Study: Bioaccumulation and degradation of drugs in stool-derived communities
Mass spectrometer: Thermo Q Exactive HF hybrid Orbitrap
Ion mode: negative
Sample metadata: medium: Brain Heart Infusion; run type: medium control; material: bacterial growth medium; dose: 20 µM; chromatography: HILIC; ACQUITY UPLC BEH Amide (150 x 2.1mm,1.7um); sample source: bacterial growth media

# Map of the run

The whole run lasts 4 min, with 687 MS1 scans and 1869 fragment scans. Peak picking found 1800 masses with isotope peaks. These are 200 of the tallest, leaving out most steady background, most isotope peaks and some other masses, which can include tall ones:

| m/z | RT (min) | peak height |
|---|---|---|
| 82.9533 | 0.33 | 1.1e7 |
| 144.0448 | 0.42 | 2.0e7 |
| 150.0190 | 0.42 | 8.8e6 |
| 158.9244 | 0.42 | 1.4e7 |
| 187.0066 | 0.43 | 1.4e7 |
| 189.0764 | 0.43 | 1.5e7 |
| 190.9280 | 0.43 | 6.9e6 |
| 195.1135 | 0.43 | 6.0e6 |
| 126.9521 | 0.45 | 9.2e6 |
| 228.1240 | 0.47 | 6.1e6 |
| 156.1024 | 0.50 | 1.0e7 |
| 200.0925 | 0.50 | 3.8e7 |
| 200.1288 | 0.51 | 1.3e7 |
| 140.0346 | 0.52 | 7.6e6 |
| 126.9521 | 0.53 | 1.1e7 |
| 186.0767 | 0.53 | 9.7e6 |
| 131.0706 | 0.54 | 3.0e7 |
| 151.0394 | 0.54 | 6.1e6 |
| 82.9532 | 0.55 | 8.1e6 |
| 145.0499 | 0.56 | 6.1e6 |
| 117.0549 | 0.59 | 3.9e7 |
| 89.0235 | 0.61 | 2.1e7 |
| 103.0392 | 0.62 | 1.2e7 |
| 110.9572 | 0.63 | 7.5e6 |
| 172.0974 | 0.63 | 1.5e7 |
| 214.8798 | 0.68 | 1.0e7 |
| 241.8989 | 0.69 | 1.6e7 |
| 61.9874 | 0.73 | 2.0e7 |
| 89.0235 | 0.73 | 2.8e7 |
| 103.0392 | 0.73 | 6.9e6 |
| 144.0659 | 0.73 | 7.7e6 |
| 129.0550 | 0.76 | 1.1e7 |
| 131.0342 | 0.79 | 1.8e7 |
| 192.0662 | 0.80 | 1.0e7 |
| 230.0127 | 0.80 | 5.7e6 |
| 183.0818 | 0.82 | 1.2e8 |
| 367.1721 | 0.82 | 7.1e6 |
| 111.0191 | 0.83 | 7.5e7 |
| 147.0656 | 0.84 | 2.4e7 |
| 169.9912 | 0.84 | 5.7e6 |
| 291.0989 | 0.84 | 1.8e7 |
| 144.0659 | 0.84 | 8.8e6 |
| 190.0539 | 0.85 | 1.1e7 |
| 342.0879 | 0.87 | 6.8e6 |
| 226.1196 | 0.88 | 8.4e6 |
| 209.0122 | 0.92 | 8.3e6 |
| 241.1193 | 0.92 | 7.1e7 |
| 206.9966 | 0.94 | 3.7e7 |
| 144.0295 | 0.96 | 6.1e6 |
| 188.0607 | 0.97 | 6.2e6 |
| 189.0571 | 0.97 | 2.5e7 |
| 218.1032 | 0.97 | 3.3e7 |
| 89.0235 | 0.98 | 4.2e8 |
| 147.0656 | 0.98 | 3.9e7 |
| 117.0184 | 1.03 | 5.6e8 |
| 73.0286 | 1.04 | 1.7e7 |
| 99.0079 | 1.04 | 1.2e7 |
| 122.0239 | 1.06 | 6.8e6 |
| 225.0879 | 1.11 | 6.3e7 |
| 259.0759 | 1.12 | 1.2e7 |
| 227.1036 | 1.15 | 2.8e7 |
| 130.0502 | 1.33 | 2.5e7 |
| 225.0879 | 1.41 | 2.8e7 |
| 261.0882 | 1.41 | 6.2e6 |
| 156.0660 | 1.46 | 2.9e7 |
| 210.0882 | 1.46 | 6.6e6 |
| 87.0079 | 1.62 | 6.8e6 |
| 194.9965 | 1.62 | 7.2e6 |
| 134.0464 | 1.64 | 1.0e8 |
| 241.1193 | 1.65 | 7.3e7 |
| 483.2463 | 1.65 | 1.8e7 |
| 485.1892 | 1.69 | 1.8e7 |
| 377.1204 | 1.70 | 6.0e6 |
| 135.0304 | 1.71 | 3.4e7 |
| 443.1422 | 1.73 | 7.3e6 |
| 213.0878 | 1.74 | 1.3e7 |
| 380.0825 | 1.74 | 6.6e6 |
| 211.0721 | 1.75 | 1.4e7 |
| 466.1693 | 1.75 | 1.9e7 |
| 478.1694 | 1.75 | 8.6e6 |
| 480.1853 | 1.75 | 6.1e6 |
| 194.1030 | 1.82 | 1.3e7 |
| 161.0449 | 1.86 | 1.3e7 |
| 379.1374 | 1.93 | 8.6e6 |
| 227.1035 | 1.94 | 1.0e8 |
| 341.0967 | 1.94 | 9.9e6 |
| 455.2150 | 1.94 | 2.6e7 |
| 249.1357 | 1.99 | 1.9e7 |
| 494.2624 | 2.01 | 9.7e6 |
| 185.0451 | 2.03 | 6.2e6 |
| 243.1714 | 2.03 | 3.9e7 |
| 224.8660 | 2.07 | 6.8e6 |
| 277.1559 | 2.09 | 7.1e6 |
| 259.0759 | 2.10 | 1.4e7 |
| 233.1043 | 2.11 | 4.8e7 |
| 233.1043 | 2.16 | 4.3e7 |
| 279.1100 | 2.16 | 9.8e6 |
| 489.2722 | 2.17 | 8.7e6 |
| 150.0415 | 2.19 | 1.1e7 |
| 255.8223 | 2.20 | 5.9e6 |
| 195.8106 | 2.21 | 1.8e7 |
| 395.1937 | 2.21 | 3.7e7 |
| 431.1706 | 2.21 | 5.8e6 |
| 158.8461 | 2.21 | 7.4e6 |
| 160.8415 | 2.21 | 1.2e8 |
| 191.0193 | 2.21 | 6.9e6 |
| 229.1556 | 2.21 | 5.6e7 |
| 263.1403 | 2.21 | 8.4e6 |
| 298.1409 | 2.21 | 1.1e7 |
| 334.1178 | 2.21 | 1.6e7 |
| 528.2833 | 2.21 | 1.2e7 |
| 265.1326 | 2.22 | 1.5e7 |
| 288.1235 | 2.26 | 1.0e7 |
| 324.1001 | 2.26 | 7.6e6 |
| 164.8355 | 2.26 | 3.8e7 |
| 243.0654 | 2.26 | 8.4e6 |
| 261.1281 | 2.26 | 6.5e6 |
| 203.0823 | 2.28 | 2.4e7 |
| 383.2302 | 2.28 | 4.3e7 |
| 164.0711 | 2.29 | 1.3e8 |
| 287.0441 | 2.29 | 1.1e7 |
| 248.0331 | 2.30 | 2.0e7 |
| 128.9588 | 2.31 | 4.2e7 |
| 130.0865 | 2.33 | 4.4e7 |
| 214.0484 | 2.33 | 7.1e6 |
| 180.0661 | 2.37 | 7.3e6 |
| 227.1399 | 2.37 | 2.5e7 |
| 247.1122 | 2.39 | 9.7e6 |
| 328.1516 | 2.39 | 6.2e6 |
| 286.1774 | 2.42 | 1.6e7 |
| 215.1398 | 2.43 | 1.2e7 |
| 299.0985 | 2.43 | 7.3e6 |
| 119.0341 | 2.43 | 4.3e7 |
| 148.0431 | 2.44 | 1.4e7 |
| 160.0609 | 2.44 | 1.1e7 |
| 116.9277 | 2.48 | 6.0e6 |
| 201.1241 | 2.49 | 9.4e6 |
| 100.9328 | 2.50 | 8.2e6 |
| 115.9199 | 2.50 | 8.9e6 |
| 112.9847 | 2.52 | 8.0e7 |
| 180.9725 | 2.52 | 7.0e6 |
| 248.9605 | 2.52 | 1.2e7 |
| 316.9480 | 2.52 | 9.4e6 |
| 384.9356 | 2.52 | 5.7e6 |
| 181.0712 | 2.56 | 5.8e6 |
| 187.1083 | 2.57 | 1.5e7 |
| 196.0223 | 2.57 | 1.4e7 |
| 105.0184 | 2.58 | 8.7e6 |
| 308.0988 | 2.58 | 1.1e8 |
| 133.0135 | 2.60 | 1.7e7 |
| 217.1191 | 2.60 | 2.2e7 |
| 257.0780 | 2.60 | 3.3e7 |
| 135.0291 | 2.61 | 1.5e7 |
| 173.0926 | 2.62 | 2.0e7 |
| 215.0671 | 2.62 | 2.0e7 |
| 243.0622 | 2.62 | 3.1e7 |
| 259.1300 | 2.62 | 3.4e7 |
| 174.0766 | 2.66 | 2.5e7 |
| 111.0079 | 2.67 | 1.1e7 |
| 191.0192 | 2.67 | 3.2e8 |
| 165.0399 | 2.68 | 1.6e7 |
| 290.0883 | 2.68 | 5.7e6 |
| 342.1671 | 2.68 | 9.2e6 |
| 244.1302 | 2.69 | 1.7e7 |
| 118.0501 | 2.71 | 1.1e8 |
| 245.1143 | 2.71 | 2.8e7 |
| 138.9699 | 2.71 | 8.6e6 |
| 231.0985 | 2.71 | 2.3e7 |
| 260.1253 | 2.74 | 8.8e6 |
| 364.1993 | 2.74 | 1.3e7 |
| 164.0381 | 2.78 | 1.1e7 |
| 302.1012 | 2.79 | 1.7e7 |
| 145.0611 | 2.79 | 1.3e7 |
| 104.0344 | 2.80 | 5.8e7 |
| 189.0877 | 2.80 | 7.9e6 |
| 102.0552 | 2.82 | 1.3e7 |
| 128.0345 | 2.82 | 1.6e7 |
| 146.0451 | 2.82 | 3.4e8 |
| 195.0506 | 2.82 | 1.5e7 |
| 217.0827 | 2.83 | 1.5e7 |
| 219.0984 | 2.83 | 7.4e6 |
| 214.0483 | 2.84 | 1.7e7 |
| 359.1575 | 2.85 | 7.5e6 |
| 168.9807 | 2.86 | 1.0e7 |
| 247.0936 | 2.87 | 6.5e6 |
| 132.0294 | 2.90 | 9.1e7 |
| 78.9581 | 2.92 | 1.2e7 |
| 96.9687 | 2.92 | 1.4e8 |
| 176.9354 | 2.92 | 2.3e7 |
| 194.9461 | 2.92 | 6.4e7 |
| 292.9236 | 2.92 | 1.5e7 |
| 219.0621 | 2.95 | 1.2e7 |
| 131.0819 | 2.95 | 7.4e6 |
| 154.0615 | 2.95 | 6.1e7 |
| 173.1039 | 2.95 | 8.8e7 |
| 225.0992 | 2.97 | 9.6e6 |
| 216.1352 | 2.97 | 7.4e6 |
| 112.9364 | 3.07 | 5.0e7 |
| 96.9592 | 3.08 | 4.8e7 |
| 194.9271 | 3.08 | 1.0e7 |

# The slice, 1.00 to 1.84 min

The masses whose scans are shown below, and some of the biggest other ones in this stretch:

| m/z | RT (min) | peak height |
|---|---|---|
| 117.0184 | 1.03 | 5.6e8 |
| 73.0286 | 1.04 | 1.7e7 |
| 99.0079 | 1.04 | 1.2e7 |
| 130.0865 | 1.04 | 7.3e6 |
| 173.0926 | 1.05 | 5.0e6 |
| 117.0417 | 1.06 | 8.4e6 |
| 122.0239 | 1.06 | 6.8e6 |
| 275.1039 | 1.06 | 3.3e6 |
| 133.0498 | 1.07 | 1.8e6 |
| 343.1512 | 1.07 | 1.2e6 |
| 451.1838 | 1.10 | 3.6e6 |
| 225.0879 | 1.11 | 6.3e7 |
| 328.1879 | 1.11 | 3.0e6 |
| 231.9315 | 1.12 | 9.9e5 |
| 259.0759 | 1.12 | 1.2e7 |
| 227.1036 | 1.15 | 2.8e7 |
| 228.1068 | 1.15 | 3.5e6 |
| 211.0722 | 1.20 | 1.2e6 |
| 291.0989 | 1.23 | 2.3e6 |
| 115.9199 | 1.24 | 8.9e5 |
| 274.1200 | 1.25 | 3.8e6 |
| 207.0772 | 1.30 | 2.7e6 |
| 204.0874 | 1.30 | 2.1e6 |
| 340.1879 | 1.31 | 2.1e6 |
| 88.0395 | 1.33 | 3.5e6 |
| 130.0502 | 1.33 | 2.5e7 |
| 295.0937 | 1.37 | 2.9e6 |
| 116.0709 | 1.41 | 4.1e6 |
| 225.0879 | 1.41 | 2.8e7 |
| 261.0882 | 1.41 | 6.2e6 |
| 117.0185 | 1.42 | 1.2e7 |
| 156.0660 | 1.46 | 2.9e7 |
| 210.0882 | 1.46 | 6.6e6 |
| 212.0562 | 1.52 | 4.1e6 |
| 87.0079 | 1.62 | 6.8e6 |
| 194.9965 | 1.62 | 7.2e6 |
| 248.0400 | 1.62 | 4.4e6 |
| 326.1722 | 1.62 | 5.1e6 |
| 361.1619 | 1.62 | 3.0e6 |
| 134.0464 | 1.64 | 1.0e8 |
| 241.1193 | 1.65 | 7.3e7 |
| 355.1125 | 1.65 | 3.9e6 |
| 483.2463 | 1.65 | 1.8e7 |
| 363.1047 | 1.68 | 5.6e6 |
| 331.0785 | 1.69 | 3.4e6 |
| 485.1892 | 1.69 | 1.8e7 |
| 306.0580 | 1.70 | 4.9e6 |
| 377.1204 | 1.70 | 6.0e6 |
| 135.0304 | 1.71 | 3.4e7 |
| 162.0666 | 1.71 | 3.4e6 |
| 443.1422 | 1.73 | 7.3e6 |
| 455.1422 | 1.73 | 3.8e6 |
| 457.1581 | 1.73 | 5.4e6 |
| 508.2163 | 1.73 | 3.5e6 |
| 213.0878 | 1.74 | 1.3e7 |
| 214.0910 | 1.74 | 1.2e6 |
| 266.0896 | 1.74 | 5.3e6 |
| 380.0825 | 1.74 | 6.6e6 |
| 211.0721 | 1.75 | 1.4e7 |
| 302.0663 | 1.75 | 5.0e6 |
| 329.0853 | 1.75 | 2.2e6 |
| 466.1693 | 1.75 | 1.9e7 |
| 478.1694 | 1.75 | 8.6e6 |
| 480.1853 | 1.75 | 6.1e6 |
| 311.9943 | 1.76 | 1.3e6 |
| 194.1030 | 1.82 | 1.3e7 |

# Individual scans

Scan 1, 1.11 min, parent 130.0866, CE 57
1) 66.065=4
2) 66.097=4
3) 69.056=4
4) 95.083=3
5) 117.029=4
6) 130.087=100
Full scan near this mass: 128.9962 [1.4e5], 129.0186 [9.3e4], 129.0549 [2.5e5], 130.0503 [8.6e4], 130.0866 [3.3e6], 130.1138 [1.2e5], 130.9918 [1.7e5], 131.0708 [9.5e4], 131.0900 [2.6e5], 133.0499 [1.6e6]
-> Ion formula probably C6H12NO2-.

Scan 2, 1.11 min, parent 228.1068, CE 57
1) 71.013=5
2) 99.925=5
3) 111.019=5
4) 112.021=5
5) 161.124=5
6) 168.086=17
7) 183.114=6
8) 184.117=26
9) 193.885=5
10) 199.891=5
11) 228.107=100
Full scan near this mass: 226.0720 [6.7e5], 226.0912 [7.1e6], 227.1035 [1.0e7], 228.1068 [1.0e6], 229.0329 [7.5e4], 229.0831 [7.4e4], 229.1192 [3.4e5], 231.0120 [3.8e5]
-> Ion formula probably C10H15N2O4-. What was isolated is the M+1 isotope of that ion.

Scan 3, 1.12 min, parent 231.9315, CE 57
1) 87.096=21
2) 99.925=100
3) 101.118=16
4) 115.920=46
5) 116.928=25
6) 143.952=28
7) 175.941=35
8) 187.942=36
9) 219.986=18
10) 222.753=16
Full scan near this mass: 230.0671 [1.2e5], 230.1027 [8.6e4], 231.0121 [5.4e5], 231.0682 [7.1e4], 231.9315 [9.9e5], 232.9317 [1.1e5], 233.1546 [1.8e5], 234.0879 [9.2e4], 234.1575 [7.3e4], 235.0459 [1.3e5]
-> Likely inorganic or metal-containing ion.

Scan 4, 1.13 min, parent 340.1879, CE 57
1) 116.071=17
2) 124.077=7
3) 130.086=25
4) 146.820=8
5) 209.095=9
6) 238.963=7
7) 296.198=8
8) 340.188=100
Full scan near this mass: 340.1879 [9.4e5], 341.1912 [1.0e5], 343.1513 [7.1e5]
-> C16H26N3O5-; most likely C16H27N3O5 as [M-H]-. No structure assigned. This scan alone may not settle the call.
Fragment ions: 340.188: C16H26N3O5- precursor | 296.198: C15H26N3O3- loss of CO2 | 209.095: C15H13O- | 130.086: C6H12NO2- | 124.077: C7H10NO- | 116.071: C5H10NO2-

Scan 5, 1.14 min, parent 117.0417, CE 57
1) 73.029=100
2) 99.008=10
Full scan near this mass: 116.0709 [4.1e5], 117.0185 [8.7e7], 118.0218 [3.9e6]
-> Ion formula probably C2H5N4O2-. This scan alone may not settle the call. The spectrum may be mixed.
Chance of each structure for C2H6N4O2 [M-H]-: Biurea, NC(=O)NNC(N)=O: 18% | none of these: 82%

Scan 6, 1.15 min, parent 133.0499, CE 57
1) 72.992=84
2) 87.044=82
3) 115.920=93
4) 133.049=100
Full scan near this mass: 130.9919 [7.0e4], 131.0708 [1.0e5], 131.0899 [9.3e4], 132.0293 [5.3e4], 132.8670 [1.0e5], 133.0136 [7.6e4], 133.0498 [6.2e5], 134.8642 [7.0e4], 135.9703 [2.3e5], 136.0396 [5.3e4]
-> Ion formula probably C5H9O4-.
Fragment ions: 133.049: C5H9O4- precursor | 87.044: C4H7O2- loss of CH2O2 | 72.992: C2HO3- loss of C3H8O

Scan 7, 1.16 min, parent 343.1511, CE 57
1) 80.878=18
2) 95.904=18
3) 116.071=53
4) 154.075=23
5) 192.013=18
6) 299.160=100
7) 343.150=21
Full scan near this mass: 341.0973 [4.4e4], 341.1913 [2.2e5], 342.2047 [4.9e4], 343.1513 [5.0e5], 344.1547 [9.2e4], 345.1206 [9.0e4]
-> Ion formula probably C15H23N2O7-.
Fragment ions: 343.150: C15H23N2O7- precursor | 299.160: C14H23N2O5- loss of CO2 | 192.013: C5H6NO7- | 116.071: C5H10NO2-

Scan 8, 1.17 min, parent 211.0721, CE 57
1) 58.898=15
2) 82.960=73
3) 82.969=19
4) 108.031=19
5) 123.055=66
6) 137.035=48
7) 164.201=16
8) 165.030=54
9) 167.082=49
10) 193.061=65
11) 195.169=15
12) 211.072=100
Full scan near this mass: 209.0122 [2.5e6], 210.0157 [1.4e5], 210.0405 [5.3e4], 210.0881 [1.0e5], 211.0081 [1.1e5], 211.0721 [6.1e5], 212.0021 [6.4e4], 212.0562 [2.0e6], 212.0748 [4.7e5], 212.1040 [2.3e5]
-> Mass differences fit H2O to 193.061, CO2 to 167.082, C2H6O to 165.030.

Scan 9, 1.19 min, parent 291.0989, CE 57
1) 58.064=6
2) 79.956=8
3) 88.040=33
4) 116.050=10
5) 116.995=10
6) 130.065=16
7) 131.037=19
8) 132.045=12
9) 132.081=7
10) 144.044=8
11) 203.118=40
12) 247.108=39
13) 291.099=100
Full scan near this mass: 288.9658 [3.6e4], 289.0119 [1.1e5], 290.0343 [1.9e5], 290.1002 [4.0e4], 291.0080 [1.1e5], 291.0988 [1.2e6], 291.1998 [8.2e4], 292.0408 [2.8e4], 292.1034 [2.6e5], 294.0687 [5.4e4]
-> Ion formula probably C14H15N2O5-.
Fragment ions: 291.099: C14H15N2O5- precursor | 247.108: C13H15N2O3- loss of CO2 | 203.118: C12H15N2O- loss of C2O4 | 144.044: C9H6NO- | 132.081: C9H10N- | 132.045: C8H6NO- | 130.065: C9H8N- | 116.050: C8H6N- | 88.040: C3H6NO2-

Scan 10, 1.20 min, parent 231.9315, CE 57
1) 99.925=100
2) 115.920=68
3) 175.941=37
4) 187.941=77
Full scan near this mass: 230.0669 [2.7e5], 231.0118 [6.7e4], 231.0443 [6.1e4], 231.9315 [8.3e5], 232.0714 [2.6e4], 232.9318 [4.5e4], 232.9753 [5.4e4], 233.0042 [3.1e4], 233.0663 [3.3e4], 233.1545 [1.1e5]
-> Likely inorganic or metal-containing ion.

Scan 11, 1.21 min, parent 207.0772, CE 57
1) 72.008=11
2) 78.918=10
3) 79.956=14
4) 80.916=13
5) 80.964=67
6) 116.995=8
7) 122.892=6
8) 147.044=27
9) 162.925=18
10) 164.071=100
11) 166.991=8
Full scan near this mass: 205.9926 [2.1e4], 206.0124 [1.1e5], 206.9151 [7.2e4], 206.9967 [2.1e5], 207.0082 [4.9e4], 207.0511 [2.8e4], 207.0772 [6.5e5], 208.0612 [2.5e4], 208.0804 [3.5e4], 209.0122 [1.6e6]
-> [M-H]- of C10H12N2O3, probably N-carbamoylphenylalanine, NC(=O)NC(Cc1ccccc1)C(=O)O.
Chance of each structure for C10H12N2O3 [M-H]-: N-carbamoylphenylalanine, NC(=O)NC(Cc1ccccc1)C(=O)O: 76% | none of these: 24%
Fragment ions: 164.071: C9H10NO2- loss of HNCO | 147.044: C9H7O2- from *C(Cc1ccccc1)C(=O)O | 72.008: C2H2NO2-

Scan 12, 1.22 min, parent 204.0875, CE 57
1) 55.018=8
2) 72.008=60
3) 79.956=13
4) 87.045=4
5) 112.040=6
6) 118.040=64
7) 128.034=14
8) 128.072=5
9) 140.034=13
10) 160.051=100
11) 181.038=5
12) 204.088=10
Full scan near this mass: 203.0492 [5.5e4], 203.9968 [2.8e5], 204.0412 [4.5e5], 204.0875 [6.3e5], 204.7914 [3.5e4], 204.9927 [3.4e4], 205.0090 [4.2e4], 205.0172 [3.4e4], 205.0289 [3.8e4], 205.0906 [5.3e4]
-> Ion formula C8H14NO5-; adduct and structure open. Some main peaks are unassigned, so the spectrum may be mixed. The spectrum may be mixed.

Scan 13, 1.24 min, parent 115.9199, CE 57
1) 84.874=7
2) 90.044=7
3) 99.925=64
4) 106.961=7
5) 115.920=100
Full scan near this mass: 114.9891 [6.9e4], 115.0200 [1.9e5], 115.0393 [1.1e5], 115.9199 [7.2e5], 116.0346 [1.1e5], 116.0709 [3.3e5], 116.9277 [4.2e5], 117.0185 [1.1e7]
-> Likely inorganic or metal-containing ion.

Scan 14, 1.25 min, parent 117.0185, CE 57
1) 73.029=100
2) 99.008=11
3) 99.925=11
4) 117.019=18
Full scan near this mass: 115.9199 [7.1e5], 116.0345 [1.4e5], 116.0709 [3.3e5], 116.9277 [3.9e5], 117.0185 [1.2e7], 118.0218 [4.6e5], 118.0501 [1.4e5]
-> [M-H]- of C4H6O4, probably Succinic acid, O=C(O)CCC(=O)O.
Chance of each structure for C4H6O4 [M-H]-: Succinic acid, O=C(O)CCC(=O)O: 74% | none of these: 26%
Fragment ions: 117.019: C4H5O4- precursor | 99.008: C4H3O3- loss of H2O | 73.029: C3H5O2- loss of CO2

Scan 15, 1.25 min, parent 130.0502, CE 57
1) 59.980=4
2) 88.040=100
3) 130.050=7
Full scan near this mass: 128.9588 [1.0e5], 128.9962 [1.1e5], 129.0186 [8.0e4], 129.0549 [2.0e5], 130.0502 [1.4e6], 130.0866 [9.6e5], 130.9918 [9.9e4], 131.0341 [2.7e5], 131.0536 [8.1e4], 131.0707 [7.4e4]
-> Ion formula C5H8NO3-; adduct and structure open. This scan alone may not settle the call.
Chance of each structure for C5H9NO3 [M-H]-: N-acetylalanine, CC(=O)NC(C)C(=O)O: 20% | N-Acetyl-beta-alanine, CC(=O)NCCC(=O)O: 7% | none of these: 73%
Fragment ions: 130.050: C5H8NO3- precursor | 88.040: C3H6NO2- loss of C2H2O

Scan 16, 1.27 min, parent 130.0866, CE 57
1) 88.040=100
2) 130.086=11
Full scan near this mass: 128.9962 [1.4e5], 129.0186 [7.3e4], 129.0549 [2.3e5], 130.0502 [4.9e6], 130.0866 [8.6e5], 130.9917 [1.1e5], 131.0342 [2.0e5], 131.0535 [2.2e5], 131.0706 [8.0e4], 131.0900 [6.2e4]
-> C6H12NO2-; most likely C6H13NO2 as [M-H]-. No structure assigned. This scan alone may not settle the call. The spectrum may be mixed.
Chance of each structure for C6H13NO2 [M-H]-: Leucine, CC(C)CC(N)C(=O)O: 28% | 2-(propan-2-ylamino)propanoic acid, CC(C)NC(C)C(=O)O: 9% | none of these: 63%
Fragment ions: 130.086: C6H12NO2- precursor | 88.040: C3H6NO2- loss of C3H6

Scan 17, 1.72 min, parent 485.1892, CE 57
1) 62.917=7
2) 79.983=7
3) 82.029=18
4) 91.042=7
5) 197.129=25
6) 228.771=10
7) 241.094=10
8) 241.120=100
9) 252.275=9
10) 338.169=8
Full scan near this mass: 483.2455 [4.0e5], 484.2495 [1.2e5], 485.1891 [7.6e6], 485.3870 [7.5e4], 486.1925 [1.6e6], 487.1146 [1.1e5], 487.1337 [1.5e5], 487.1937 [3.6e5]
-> Tentative formulas, best first: C20H29N4O10- 0.11.

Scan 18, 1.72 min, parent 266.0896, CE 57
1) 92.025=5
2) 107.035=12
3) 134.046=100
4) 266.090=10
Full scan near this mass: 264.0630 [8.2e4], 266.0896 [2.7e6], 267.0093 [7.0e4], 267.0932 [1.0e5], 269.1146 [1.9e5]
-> [M-H]- of C10H13N5O4, probably Adenosine, Nc1ncnc2c1ncn2C1OC(CO)C(O)C1O.
Chance of each structure for C10H13N5O4 [M-H]-: Adenosine, Nc1ncnc2c1ncn2C1OC(CO)C(O)C1O: 78% | none of these: 22%
Fragment ions: 266.090: C10H12N5O4- precursor | 134.046: C5H4N5- deprotonated adenine | 92.025: C4H2N3-

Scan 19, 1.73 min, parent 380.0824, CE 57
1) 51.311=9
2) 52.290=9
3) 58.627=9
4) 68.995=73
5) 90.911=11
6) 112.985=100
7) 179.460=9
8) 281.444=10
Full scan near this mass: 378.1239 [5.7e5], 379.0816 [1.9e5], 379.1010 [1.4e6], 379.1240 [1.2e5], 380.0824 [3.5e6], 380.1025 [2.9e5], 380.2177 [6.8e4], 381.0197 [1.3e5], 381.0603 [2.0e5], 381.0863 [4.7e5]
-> Comes out with scan 18, and the two masses fit one molecule, C10H13N5O4, as [M-H]- there and [M+CF3COO]- here. [M+CF3COO]- of C10H13N5O4, probably Adenosine, Nc1ncnc2c1ncn2C1OC(CO)C(O)C1O. Another ion of the same compound would help confirm this.
Fragment ions: 112.985: C2F3O2- | 68.995: CF3-

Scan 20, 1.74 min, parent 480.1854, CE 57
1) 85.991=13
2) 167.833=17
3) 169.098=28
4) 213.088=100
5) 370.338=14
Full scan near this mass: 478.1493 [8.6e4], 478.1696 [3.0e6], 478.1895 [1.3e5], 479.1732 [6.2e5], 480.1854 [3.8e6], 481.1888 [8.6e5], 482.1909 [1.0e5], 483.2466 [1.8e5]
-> Tentative formulas, best first: C16H35NO13P- 0.11.

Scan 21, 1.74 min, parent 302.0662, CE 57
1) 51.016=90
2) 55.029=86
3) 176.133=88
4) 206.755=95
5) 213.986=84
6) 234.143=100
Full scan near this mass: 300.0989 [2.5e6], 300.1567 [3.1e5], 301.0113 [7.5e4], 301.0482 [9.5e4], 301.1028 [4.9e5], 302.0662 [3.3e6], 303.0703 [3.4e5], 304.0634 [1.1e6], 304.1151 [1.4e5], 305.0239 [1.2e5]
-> Elutes with scan 18, and the two masses fit one molecule, C10H13N5O4, as [M-H]- there and [M+Cl]- here. That would make the ion C10H13ClN5O4-.

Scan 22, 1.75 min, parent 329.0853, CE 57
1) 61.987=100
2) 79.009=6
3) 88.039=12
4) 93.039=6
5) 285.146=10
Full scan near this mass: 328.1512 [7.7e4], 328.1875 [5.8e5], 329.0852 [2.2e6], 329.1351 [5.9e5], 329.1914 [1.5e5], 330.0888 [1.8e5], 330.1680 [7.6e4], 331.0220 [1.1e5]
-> Appears at about the same time as scan 18, and the two masses fit one molecule, C10H13N5O4, as [M-H]- there and [M+NO3]- here. Going by this scan only: Tentative formulas, best first: C13H12F3N4O3- 0.36.

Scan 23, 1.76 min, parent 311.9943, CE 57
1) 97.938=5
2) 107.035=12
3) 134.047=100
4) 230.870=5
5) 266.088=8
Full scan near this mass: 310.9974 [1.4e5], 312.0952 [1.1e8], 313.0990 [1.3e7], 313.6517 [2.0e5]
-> Tentative formulas, best first: C8H11NO8PS- 0.32. The spectrum may be mixed.

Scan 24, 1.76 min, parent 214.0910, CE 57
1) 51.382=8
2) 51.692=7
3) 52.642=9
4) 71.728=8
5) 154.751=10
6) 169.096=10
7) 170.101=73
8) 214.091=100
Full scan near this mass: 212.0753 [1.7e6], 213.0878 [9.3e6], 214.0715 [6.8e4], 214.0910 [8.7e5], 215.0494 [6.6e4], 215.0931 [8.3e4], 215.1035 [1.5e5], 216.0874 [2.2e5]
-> Ion formula C9H13N2O4-; adduct and structure open. What was isolated is the M+1 isotope of that ion.

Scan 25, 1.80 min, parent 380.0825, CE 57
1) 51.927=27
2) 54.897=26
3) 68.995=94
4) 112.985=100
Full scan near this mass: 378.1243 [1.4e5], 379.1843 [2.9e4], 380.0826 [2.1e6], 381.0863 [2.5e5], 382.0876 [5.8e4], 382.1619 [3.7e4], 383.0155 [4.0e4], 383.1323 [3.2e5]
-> Elutes with scan 18, and the two masses fit one molecule, C10H13N5O4, as [M-H]- there and [M+CF3COO]- here. [M+CF3COO]- of C10H13N5O4, probably Adenosine, Nc1ncnc2c1ncn2C1OC(CO)C(O)C1O. Another ion of the same compound would help confirm this.
Fragment ions: 112.985: C2F3O2- | 68.995: CF3-

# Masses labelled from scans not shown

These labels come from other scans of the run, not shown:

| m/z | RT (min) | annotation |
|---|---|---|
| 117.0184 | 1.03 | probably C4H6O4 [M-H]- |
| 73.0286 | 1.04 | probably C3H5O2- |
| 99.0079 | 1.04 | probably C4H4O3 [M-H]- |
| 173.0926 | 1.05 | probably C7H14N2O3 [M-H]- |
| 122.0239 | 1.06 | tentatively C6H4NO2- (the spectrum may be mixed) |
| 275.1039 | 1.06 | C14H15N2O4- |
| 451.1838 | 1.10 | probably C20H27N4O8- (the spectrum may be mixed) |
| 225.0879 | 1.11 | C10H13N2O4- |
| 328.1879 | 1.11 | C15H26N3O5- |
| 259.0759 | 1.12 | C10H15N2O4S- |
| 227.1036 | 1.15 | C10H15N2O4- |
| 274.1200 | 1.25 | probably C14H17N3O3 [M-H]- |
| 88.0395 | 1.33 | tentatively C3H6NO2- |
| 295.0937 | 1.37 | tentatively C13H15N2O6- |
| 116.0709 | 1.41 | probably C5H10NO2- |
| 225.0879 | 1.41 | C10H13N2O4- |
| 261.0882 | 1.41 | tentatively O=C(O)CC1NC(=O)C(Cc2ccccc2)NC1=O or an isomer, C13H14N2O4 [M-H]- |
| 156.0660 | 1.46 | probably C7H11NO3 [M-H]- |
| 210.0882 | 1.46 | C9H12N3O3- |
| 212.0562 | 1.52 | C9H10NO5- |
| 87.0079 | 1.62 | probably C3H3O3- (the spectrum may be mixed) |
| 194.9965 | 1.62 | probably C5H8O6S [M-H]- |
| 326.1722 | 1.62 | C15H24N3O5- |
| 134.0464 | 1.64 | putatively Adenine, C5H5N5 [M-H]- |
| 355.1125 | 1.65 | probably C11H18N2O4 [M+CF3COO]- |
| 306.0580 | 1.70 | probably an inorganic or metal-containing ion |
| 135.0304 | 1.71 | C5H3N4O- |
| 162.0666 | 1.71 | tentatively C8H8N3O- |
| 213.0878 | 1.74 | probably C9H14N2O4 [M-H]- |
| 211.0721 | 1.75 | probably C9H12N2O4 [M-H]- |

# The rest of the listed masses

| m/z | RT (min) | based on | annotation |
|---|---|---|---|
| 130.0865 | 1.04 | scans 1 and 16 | probably C6H13NO2 [M-H]- (the spectrum may be mixed) |
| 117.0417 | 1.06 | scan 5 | tentatively C2H5N4O2- (the spectrum may be mixed) |
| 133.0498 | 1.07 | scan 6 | tentatively C5H9O4- |
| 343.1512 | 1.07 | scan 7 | tentatively C15H23N2O7- |
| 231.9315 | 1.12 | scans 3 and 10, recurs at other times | probably an inorganic or metal-containing ion (perhaps background, or a peak's tail) |
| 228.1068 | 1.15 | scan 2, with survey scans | probably an isotope peak of 227.1036 |
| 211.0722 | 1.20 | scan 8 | unassigned |
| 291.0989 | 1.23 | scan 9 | tentatively C14H15N2O5- |
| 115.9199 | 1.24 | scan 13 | probably an inorganic or metal-containing ion |
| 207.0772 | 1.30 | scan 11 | likely N-carbamoylphenylalanine, C10H12N2O3 [M-H]- |
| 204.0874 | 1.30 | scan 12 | probably C8H14NO5- (the spectrum may be mixed) |
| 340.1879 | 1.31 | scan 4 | probably C16H27N3O5 [M-H]- |
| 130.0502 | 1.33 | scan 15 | probably C5H8NO3- |
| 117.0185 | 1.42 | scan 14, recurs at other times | likely Succinic acid, C4H6O4 [M-H]- (perhaps background, or a peak's tail) |
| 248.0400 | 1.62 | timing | probably [M+CF3COO]- of the molecule that gives 134.0464 (putatively Adenine) |
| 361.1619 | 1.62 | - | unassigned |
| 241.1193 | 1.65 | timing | probably [M-H]- of the molecule that gives 355.1125 (C11H18N2O4) |
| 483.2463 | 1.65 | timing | probably [2M-H]- of the molecule that gives 355.1125 (C11H18N2O4) |
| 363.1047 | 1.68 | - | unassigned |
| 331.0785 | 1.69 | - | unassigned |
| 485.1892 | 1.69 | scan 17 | unassigned |
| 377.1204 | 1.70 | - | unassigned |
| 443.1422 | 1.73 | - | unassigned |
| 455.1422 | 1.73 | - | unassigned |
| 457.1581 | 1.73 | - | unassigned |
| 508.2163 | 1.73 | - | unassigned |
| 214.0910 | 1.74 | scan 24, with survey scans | probably an isotope peak of 213.0878 |
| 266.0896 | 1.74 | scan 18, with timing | probably [M-H]- of the molecule that gives 380.0825 (likely Adenosine) |
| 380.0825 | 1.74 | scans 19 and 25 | likely Adenosine, C10H13N5O4 [M+CF3COO]- |
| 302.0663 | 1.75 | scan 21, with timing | probably [M+Cl]- of the molecule that gives 380.0825 (likely Adenosine) |
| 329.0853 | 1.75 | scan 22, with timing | probably [M+NO3]- of the molecule that gives 380.0825 (likely Adenosine) |
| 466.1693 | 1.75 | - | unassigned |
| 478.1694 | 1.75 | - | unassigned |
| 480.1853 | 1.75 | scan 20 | unassigned |
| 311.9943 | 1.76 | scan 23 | unassigned |
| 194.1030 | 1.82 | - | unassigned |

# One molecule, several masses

- At 1.64 min, 2 masses probably come from one molecule, putatively Adenine (C5H5N5): 134.0464 [M-H]- and 248.0400 [M+CF3COO]-.
- At 1.65 min, 3 masses probably come from one molecule, C11H18N2O4: 355.1125 [M+CF3COO]-, 241.1193 [M-H]- and 483.2463 [2M-H]-.
- At 1.74 min, 4 masses probably come from one molecule, likely Adenosine (C10H13N5O4): 380.0825 [M+CF3COO]-, 266.0896 [M-H]-, 302.0663 [M+Cl]- and 329.0853 [M+NO3]-.